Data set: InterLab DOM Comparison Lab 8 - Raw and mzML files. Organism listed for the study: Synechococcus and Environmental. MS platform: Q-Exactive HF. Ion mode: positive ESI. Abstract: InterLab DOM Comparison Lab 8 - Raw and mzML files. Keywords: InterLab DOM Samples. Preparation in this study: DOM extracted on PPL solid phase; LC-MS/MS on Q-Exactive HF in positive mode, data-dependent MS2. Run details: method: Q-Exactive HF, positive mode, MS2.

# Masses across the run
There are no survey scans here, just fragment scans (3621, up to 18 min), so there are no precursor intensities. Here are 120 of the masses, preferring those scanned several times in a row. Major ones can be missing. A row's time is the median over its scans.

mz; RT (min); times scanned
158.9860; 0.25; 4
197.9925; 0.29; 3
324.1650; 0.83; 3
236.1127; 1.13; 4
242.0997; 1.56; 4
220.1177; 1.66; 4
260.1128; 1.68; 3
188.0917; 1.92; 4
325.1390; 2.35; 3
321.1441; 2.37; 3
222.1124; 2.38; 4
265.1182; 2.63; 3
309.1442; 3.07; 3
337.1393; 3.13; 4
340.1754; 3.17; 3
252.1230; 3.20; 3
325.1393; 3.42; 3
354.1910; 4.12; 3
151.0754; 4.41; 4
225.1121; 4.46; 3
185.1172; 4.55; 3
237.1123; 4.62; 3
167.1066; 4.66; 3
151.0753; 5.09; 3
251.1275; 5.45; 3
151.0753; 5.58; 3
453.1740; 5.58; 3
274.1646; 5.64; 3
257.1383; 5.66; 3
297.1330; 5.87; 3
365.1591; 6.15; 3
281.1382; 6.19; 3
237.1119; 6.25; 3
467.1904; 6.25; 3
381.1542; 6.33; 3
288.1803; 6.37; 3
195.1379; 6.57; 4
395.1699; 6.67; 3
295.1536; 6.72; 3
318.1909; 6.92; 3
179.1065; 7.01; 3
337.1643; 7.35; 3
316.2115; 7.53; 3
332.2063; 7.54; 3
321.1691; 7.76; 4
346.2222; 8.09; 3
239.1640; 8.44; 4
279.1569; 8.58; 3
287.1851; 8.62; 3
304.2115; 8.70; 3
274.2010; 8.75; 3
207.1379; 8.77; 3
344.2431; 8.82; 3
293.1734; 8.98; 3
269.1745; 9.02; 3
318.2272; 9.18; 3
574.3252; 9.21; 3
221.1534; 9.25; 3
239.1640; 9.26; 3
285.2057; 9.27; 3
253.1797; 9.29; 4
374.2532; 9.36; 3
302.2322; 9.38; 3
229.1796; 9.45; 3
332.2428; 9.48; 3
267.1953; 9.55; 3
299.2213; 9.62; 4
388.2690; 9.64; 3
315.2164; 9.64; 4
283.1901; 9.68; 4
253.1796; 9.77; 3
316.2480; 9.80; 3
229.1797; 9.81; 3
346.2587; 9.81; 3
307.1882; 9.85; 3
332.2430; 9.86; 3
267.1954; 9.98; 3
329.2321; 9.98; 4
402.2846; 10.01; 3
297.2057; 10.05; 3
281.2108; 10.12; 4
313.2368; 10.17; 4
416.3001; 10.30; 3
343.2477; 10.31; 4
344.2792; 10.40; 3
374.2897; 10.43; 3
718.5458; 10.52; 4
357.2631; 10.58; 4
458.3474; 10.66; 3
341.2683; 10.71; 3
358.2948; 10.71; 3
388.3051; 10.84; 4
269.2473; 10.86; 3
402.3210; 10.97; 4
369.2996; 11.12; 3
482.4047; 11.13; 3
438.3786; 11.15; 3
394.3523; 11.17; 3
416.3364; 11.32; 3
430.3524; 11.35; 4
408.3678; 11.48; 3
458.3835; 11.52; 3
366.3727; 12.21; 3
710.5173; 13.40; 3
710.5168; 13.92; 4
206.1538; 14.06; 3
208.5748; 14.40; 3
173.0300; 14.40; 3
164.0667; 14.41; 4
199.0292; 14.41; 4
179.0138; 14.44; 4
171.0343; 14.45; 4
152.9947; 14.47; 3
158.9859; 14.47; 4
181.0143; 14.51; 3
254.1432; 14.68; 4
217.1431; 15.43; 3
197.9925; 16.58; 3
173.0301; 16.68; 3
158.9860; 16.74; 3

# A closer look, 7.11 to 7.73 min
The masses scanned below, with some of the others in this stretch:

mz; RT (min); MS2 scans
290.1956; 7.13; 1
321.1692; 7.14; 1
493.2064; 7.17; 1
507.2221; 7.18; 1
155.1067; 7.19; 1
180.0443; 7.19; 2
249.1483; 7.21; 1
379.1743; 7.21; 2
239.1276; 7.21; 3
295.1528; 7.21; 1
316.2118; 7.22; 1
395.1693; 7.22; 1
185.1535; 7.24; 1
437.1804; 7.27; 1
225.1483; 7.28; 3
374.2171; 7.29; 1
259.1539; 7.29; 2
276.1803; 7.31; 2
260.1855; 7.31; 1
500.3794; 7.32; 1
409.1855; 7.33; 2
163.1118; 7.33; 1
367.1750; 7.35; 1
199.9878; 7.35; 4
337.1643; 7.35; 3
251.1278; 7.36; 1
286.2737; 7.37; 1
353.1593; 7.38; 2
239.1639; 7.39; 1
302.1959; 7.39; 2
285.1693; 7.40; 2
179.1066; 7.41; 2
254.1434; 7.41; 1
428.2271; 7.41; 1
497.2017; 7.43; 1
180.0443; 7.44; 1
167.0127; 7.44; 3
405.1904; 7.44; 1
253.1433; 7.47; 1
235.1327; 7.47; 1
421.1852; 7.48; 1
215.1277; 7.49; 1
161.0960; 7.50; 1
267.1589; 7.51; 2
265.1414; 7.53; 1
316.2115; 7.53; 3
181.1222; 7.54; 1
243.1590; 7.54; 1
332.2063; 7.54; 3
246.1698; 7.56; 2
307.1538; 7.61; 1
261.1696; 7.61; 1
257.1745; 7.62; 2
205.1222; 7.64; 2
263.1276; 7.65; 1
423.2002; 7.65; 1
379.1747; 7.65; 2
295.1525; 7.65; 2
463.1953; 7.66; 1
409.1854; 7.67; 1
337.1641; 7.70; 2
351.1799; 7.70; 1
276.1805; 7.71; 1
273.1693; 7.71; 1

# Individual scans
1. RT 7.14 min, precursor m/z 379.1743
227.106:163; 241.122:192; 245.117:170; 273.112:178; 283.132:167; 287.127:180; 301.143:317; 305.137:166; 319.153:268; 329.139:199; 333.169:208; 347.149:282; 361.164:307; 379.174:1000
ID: Likely formula C20H26O7 ([M+H]+, ion C20H27O7+).
Peaks: 379.174 precursor; 347.149 C19H23O6+ (CH4O lost); 333.169 C19H25O5+ (CH2O2 lost); 329.139 C19H21O5+; 273.112 C16H17O4+ (C4H10O3 lost); 245.117 C15H17O3+ (C5H10O4 lost); 241.122 C16H17O2+ (C4H10O5 lost); 227.106 C15H15O2+ (C5H12O5 lost)

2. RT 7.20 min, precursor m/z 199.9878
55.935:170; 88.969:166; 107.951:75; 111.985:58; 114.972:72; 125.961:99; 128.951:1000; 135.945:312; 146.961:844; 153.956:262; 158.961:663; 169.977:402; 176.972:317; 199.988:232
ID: Likely inorganic or metal-containing ion.

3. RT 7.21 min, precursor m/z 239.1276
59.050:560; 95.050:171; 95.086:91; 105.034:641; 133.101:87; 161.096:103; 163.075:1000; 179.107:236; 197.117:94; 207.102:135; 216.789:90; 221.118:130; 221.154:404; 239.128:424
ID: Likely formula C13H18O4 ([M+H]+, ion C13H19O4+). Likely class: Benzene and substituted derivatives.
Peaks: 239.128 precursor; 221.118 C13H17O3+ (H2O lost); 207.102 C12H15O3+ (CH4O lost); 197.117 C11H17O3+ (C2H2O lost); 179.107 C11H15O2+ (C2H4O2 lost); 163.075 C10H11O2+ (C3H8O2 lost); 161.096 C11H13O+ (C2H6O3 lost); 133.101 C10H13+ (C3H6O4 lost); 105.034 C7H5O+ (C6H14O3 lost); 95.086 C7H11+ (C6H8O4 lost); 95.050 C6H7O+ (C7H12O3 lost); 59.050 C3H7O+ (C10H12O3 lost)

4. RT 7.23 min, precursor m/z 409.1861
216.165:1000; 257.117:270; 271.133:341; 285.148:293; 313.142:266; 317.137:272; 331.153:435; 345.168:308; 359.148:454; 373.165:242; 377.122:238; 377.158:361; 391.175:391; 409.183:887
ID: Unassigned.

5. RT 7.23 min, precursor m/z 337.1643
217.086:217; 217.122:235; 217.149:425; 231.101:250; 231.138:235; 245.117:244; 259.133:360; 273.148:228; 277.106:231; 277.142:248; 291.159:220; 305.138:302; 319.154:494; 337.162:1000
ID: Precursor loses H2O to 319.154, CH2O2 to 291.159, CH2O2 + H2O to 273.148.

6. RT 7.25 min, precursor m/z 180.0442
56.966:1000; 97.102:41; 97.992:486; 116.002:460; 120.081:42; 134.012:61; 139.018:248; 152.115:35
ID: Reads as calcium adduct ion (CaC6H10N3O+).

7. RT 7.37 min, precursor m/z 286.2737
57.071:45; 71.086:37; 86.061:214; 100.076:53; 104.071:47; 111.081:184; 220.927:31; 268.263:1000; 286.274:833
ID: Likely formula C17H35NO2 ([M+H]+, ion C17H36NO2+).
Peaks: 286.274 precursor; 268.263 C17H34NO+ (H2O lost); 111.081 C7H11O+; 104.071 C4H10NO2+ (C13H26 lost); 100.076 C5H10NO+ (C12H26O lost); 86.061 C4H8NO+; 57.071 C4H9+

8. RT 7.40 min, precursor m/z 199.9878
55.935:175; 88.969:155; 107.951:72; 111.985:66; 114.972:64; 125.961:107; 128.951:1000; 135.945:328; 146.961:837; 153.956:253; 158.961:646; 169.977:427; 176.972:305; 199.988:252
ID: Likely inorganic or metal-containing ion.

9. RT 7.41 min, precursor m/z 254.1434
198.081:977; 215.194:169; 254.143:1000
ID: Likely Irgarol, CSc1nc(NC2CC2)nc(NC(C)(C)C)n1 (C11H19N5S, [M+H]+). Likely class: Triazines. This scan alone may not settle the call.
Peaks: 254.143 precursor; 198.081 C7H12N5S+ (*Nc1nc(NC2CC2)nc(SC)n1)
Chance of each structure for C11H19N5S [M+H]+: Irgarol, CSc1nc(NC2CC2)nc(NC(C)(C)C)n1, p=0.86; none of these, p=0.14

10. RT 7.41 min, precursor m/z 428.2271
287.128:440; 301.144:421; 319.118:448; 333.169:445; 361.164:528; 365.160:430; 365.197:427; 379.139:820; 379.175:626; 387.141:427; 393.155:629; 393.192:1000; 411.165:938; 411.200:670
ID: Precursor loses H2O + NH3 to 393.192.

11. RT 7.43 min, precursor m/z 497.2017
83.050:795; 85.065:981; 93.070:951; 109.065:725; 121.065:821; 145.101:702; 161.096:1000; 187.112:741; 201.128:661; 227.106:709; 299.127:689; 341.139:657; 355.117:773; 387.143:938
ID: Best ion formula, uncertain: C24H33O11+.
Peaks: 387.143 C21H23O7+; 227.106 C15H15O2+; 201.128 C14H17O+; 187.112 C13H15O+; 161.096 C11H13O+; 145.101 C11H13+; 121.065 C8H9O+; 109.065 C7H9O+; 93.070 C7H9+; 85.065 C5H9O+; 83.050 C5H7O+

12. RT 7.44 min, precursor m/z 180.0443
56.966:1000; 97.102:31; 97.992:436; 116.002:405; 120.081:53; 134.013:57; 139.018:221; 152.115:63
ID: Reads as calcium adduct ion (CaC6H10N3O+).

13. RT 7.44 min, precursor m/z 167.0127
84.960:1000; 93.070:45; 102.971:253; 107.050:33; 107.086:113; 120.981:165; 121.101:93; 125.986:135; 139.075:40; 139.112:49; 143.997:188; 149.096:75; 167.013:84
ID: Likely inorganic or metal-containing ion.

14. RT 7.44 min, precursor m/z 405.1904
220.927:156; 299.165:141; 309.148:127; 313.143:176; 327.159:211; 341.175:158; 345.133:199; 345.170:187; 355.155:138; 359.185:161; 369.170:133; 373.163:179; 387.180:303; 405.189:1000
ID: Likely formula C22H28O7 ([M+H]+, ion C22H29O7+).
Peaks: 405.189 precursor; 369.170 C22H25O5+ (2 H2O lost); 359.185 C21H27O5+ (CH2O2 lost); 355.155 C21H23O5+; 345.170 C20H25O5+ (C2H4O2 lost); 341.175 C21H25O4+ (CH2O2 + H2O lost); 327.159 C20H23O4+ (C2H6O3 lost); 309.148 C20H21O3+; 299.165 C19H23O3+ (C3H6O4 lost)

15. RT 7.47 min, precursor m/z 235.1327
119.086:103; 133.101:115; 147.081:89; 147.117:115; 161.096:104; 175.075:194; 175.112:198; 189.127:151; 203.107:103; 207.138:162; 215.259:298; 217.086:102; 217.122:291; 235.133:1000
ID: The ion is C14H19O3+.
Peaks: 235.133 precursor; 217.122 C14H17O2+ (H2O lost); 207.138 C13H19O2+ (CO lost); 203.107 C13H15O2+ (CH4O lost); 189.127 C13H17O+ (CH2O2 lost); 175.112 C12H15O+ (C2H4O2 lost); 175.075 C11H11O2+ (C3H8O lost); 161.096 C11H13O+ (C3H6O2 lost); 147.117 C11H15+ (C3H4O3 lost); 147.081 C10H11O+ (C4H8O2 lost); 133.101 C10H13+ (C4H6O3 lost); 119.086 C9H11+ (C5H8O3 lost)

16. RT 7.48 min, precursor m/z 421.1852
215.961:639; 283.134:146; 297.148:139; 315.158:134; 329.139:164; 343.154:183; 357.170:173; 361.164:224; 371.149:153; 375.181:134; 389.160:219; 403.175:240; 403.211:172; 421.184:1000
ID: Precursor loses H2O to 403.175, CH4O to 389.160, C2H4O2 to 361.164, CH2O2 + H2O to 357.170.

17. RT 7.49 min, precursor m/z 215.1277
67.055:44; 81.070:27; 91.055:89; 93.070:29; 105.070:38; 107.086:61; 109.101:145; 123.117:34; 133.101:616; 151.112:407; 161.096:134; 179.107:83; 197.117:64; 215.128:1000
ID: The ion is C11H19O4+.
Peaks: 215.128 precursor; 197.117 C11H17O3+ (H2O lost); 179.107 C11H15O2+ (2 H2O lost); 161.096 C11H13O+ (3 H2O lost); 151.112 C10H15O+ (CH2O2 + H2O lost); 133.101 C10H13+; 123.117 C9H15+ (C2H4O4 lost); 109.101 C8H13+ (C3H6O4 lost); 107.086 C8H11+ (C3H8O4 lost); 105.070 C8H9+; 93.070 C7H9+ (C4H10O4 lost); 91.055 C7H7+; 81.070 C6H9+ (C5H10O4 lost); 67.055 C5H7+ (C6H12O4 lost)

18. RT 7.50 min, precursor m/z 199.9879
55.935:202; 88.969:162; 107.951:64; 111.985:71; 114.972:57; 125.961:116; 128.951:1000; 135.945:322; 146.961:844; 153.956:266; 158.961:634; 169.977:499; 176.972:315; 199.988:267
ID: Likely inorganic or metal-containing ion.

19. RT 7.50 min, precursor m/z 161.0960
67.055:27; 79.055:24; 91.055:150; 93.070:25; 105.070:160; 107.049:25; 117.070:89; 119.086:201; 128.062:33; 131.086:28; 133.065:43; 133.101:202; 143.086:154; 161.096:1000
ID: The ion is C11H13O+.
Peaks: 161.096 precursor; 143.086 C11H11+ (H2O lost); 133.101 C10H13+ (CO lost); 133.065 C9H9O+ (C2H4 lost); 131.086 C10H11+ (CH2O lost); 128.062 C10H8+•; 119.086 C9H11+ (C2H2O lost); 117.070 C9H9+ (C2H4O lost); 107.049 C7H7O+ (C4H6 lost); 105.070 C8H9+ (C3H4O lost); 93.070 C7H9+ (C4H4O lost); 91.055 C7H7+ (C4H6O lost); 79.055 C6H7+ (C5H6O lost); 67.055 C5H7+ (C6H6O lost)

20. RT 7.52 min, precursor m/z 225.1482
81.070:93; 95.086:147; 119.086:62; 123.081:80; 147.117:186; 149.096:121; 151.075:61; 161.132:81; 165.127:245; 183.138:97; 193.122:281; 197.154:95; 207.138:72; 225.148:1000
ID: The ion is C13H21O3+.
Peaks: 225.148 precursor; 207.138 C13H19O2+ (H2O lost); 197.154 C12H21O2+ (CO lost); 193.122 C12H17O2+ (CH4O lost); 183.138 C11H19O2+ (C2H2O lost); 165.127 C11H17O+ (C2H4O2 lost); 161.132 C12H17+ (CH2O2 + H2O lost); 151.075 C9H11O2+ (C4H10O lost); 149.096 C10H13O+ (C3H8O2 lost); 147.117 C11H15+ (C2H6O3 lost); 123.081 C8H11O+ (C5H10O2 lost); 119.086 C9H11+ (C4H10O3 lost); 95.086 C7H11+ (C6H10O3 lost); 81.070 C6H9+ (C7H12O3 lost)

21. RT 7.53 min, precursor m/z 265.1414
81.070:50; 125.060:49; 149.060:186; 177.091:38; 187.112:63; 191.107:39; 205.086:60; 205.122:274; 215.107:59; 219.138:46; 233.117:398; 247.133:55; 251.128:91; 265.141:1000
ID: The ion is C13H22NaO4+. This ion alone may not settle the call.

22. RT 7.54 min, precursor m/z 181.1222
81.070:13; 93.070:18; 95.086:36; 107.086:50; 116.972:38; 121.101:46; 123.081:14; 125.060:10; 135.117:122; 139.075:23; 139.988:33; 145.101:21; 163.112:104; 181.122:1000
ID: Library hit: Dihydroactinidiolide; C11H16O2; [M+H]+; CC1(C)CCCC2(C)OC(=O)C=C12. Compound class: Benzofurans.
Peaks: 181.122 precursor; 163.112 C11H15O+ (H2O lost); 145.101 C11H13+ (2 H2O lost); 139.075 C8H11O2+ (C3H6 lost); 135.117 C10H15+ (CH2O2 lost); 125.060 C7H9O2+ (C4H8 lost); 123.081 C8H11O+ (C3H6O lost); 121.101 C9H13+ (C2H4O2 lost); 107.086 C8H11+ (C3H6O2 lost); 95.086 C7H11+ (C4H6O2 lost); 93.070 C7H9+ (C4H8O2 lost); 81.070 C6H9+ (C5H8O2 lost)

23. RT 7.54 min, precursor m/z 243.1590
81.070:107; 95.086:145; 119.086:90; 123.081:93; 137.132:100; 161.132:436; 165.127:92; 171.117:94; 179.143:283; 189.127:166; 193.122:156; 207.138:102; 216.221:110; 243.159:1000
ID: Likely formula C13H22O4 ([M+H]+, ion C13H23O4+). Likely class: Fatty Acyls.
Peaks: 243.159 precursor; 207.138 C13H19O2+ (2 H2O lost); 193.122 C12H17O2+; 189.127 C13H17O+ (3 H2O lost); 179.143 C12H19O+ (CH2O2 + H2O lost); 171.117 C13H15+; 165.127 C11H17O+ (C2H6O3 lost); 161.132 C12H17+; 137.132 C10H17+ (C3H6O4 lost); 123.081 C8H11O+ (C5H12O3 lost); 119.086 C9H11+; 95.086 C7H11+ (C6H12O4 lost); 81.070 C6H9+ (C7H14O4 lost)

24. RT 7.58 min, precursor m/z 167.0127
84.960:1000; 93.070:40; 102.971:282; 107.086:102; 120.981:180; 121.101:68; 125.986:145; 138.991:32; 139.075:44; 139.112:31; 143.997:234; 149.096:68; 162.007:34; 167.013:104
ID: Likely inorganic or metal-containing ion.

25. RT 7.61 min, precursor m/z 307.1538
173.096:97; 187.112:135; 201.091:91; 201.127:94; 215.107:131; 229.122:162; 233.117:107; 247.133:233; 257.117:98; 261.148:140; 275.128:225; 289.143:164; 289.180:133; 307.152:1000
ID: Precursor loses H2O to 289.143, CH4O to 275.128, CH2O2 to 261.148, C2H4O2 to 247.133. By mass alone: 173.096 C12H13O+.

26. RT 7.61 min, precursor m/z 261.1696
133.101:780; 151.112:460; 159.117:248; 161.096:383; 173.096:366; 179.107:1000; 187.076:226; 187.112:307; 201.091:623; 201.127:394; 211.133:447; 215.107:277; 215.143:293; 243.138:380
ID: Likely formula C13H24O5 ([M+H]+, ion C13H25O5+).
Peaks: 211.133 C12H19O3+; 179.107 C11H15O2+; 173.096 C12H13O+; 161.096 C11H13O+; 159.117 C12H15+; 151.112 C10H15O+; 133.101 C10H13+

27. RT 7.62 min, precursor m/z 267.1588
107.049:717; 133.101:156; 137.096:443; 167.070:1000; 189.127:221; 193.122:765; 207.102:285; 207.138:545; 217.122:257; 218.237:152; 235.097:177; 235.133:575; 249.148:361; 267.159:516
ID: The ion is C15H23O4+.
Peaks: 267.159 precursor; 249.148 C15H21O3+ (H2O lost); 235.133 C14H19O3+ (CH4O lost); 217.122 C14H17O2+; 207.138 C13H19O2+ (C2H4O2 lost); 207.102 C12H15O3+ (C3H8O lost); 193.122 C12H17O2+ (C3H6O2 lost); 189.127 C13H17O+ (C2H6O3 lost); 167.070 C9H11O3+ (C6H12O lost); 137.096 C9H13O+ (C6H10O3 lost); 133.101 C10H13+ (C5H10O4 lost); 107.049 C7H7O+ (C8H16O3 lost)

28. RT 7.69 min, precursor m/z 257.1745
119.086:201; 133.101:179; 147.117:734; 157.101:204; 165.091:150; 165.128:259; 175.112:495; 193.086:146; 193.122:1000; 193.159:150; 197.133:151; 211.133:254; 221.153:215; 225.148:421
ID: Likely formula C14H24O4 ([M+H]+, ion C14H25O4+).
Peaks: 225.148 C13H21O3+ (CH4O lost); 221.153 C14H21O2+ (2 H2O lost); 211.133 C12H19O3+ (C2H6O lost); 193.159 C13H21O+ (CH2O2 + H2O lost); 193.122 C12H17O2+; 175.112 C12H15O+; 165.128 C11H17O+ (C3H8O3 lost); 157.101 C12H13+; 147.117 C11H15+; 133.101 C10H13+; 119.086 C9H11+

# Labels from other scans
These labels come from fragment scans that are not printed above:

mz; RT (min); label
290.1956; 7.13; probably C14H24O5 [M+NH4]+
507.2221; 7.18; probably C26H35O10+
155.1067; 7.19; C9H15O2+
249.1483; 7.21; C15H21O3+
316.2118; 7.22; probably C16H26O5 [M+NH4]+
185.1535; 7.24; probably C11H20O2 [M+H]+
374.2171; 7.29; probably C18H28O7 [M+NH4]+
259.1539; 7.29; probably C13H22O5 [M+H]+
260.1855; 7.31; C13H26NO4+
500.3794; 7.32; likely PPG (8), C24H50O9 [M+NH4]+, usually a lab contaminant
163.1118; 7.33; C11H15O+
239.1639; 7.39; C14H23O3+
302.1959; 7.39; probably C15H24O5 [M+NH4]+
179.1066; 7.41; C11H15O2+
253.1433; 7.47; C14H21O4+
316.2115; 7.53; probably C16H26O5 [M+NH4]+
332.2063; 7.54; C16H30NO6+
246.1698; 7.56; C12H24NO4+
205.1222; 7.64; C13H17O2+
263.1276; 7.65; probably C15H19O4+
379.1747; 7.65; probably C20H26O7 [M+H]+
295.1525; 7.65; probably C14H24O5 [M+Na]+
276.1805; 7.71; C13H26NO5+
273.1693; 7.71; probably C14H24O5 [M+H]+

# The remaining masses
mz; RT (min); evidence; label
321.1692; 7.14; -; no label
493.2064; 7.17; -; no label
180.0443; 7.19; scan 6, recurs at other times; probably a calcium adduct ion (perhaps background, or a peak's tail)
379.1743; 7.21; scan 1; probably C20H26O7 [M+H]+
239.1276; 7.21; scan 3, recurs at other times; probably C13H18O4 [M+H]+ (perhaps background, or a peak's tail)
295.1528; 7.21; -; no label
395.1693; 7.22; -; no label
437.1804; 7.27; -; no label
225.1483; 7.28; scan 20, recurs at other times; C13H21O3+ (perhaps background, or a peak's tail)
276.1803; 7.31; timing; probably [M+NH4]+ of the molecule that gives 259.1539 (C13H22O5)
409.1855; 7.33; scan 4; no label
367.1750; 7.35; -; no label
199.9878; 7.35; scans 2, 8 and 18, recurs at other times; probably an inorganic or metal-containing ion (perhaps background, or a peak's tail)
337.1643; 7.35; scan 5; no label
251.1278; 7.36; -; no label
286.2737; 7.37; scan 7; probably C17H35NO2 [M+H]+
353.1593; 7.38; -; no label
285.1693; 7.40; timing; probably [M+H]+ of the molecule that gives 302.1959 (C15H24O5)
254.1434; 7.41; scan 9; likely Irgarol, C11H19N5S [M+H]+
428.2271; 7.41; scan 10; no label
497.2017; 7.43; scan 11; tentatively C24H33O11+
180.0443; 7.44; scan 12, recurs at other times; probably a calcium adduct ion (perhaps background, or a peak's tail)
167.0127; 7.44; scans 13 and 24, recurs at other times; probably an inorganic or metal-containing ion (perhaps background, or a peak's tail)
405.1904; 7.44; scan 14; probably C22H28O7 [M+H]+
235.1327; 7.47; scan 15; C14H19O3+
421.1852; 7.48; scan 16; no label
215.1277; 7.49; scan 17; C11H19O4+
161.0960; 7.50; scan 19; C11H13O+
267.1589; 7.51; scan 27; C15H23O4+
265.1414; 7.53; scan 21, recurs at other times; probably C13H22NaO4+ (perhaps background, or a peak's tail)
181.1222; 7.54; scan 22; putatively Dihydroactinidiolide, C11H16O2 [M+H]+
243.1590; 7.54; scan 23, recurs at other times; probably C13H22O4 [M+H]+ (perhaps background, or a peak's tail)
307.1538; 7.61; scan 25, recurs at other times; no label (perhaps background, or a peak's tail)
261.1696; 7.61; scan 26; probably C13H24O5 [M+H]+
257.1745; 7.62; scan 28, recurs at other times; probably C14H24O4 [M+H]+ (perhaps background, or a peak's tail)
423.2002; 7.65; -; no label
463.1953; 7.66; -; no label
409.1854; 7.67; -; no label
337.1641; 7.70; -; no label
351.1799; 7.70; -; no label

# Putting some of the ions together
- At 7.29 min, 2 masses probably come from one molecule, C13H22O5: 259.1539 [M+H]+ and 276.1803 [M+NH4]+.
- At 7.39 min, 2 masses probably come from one molecule, C15H24O5: 302.1959 [M+NH4]+ and 285.1693 [M+H]+.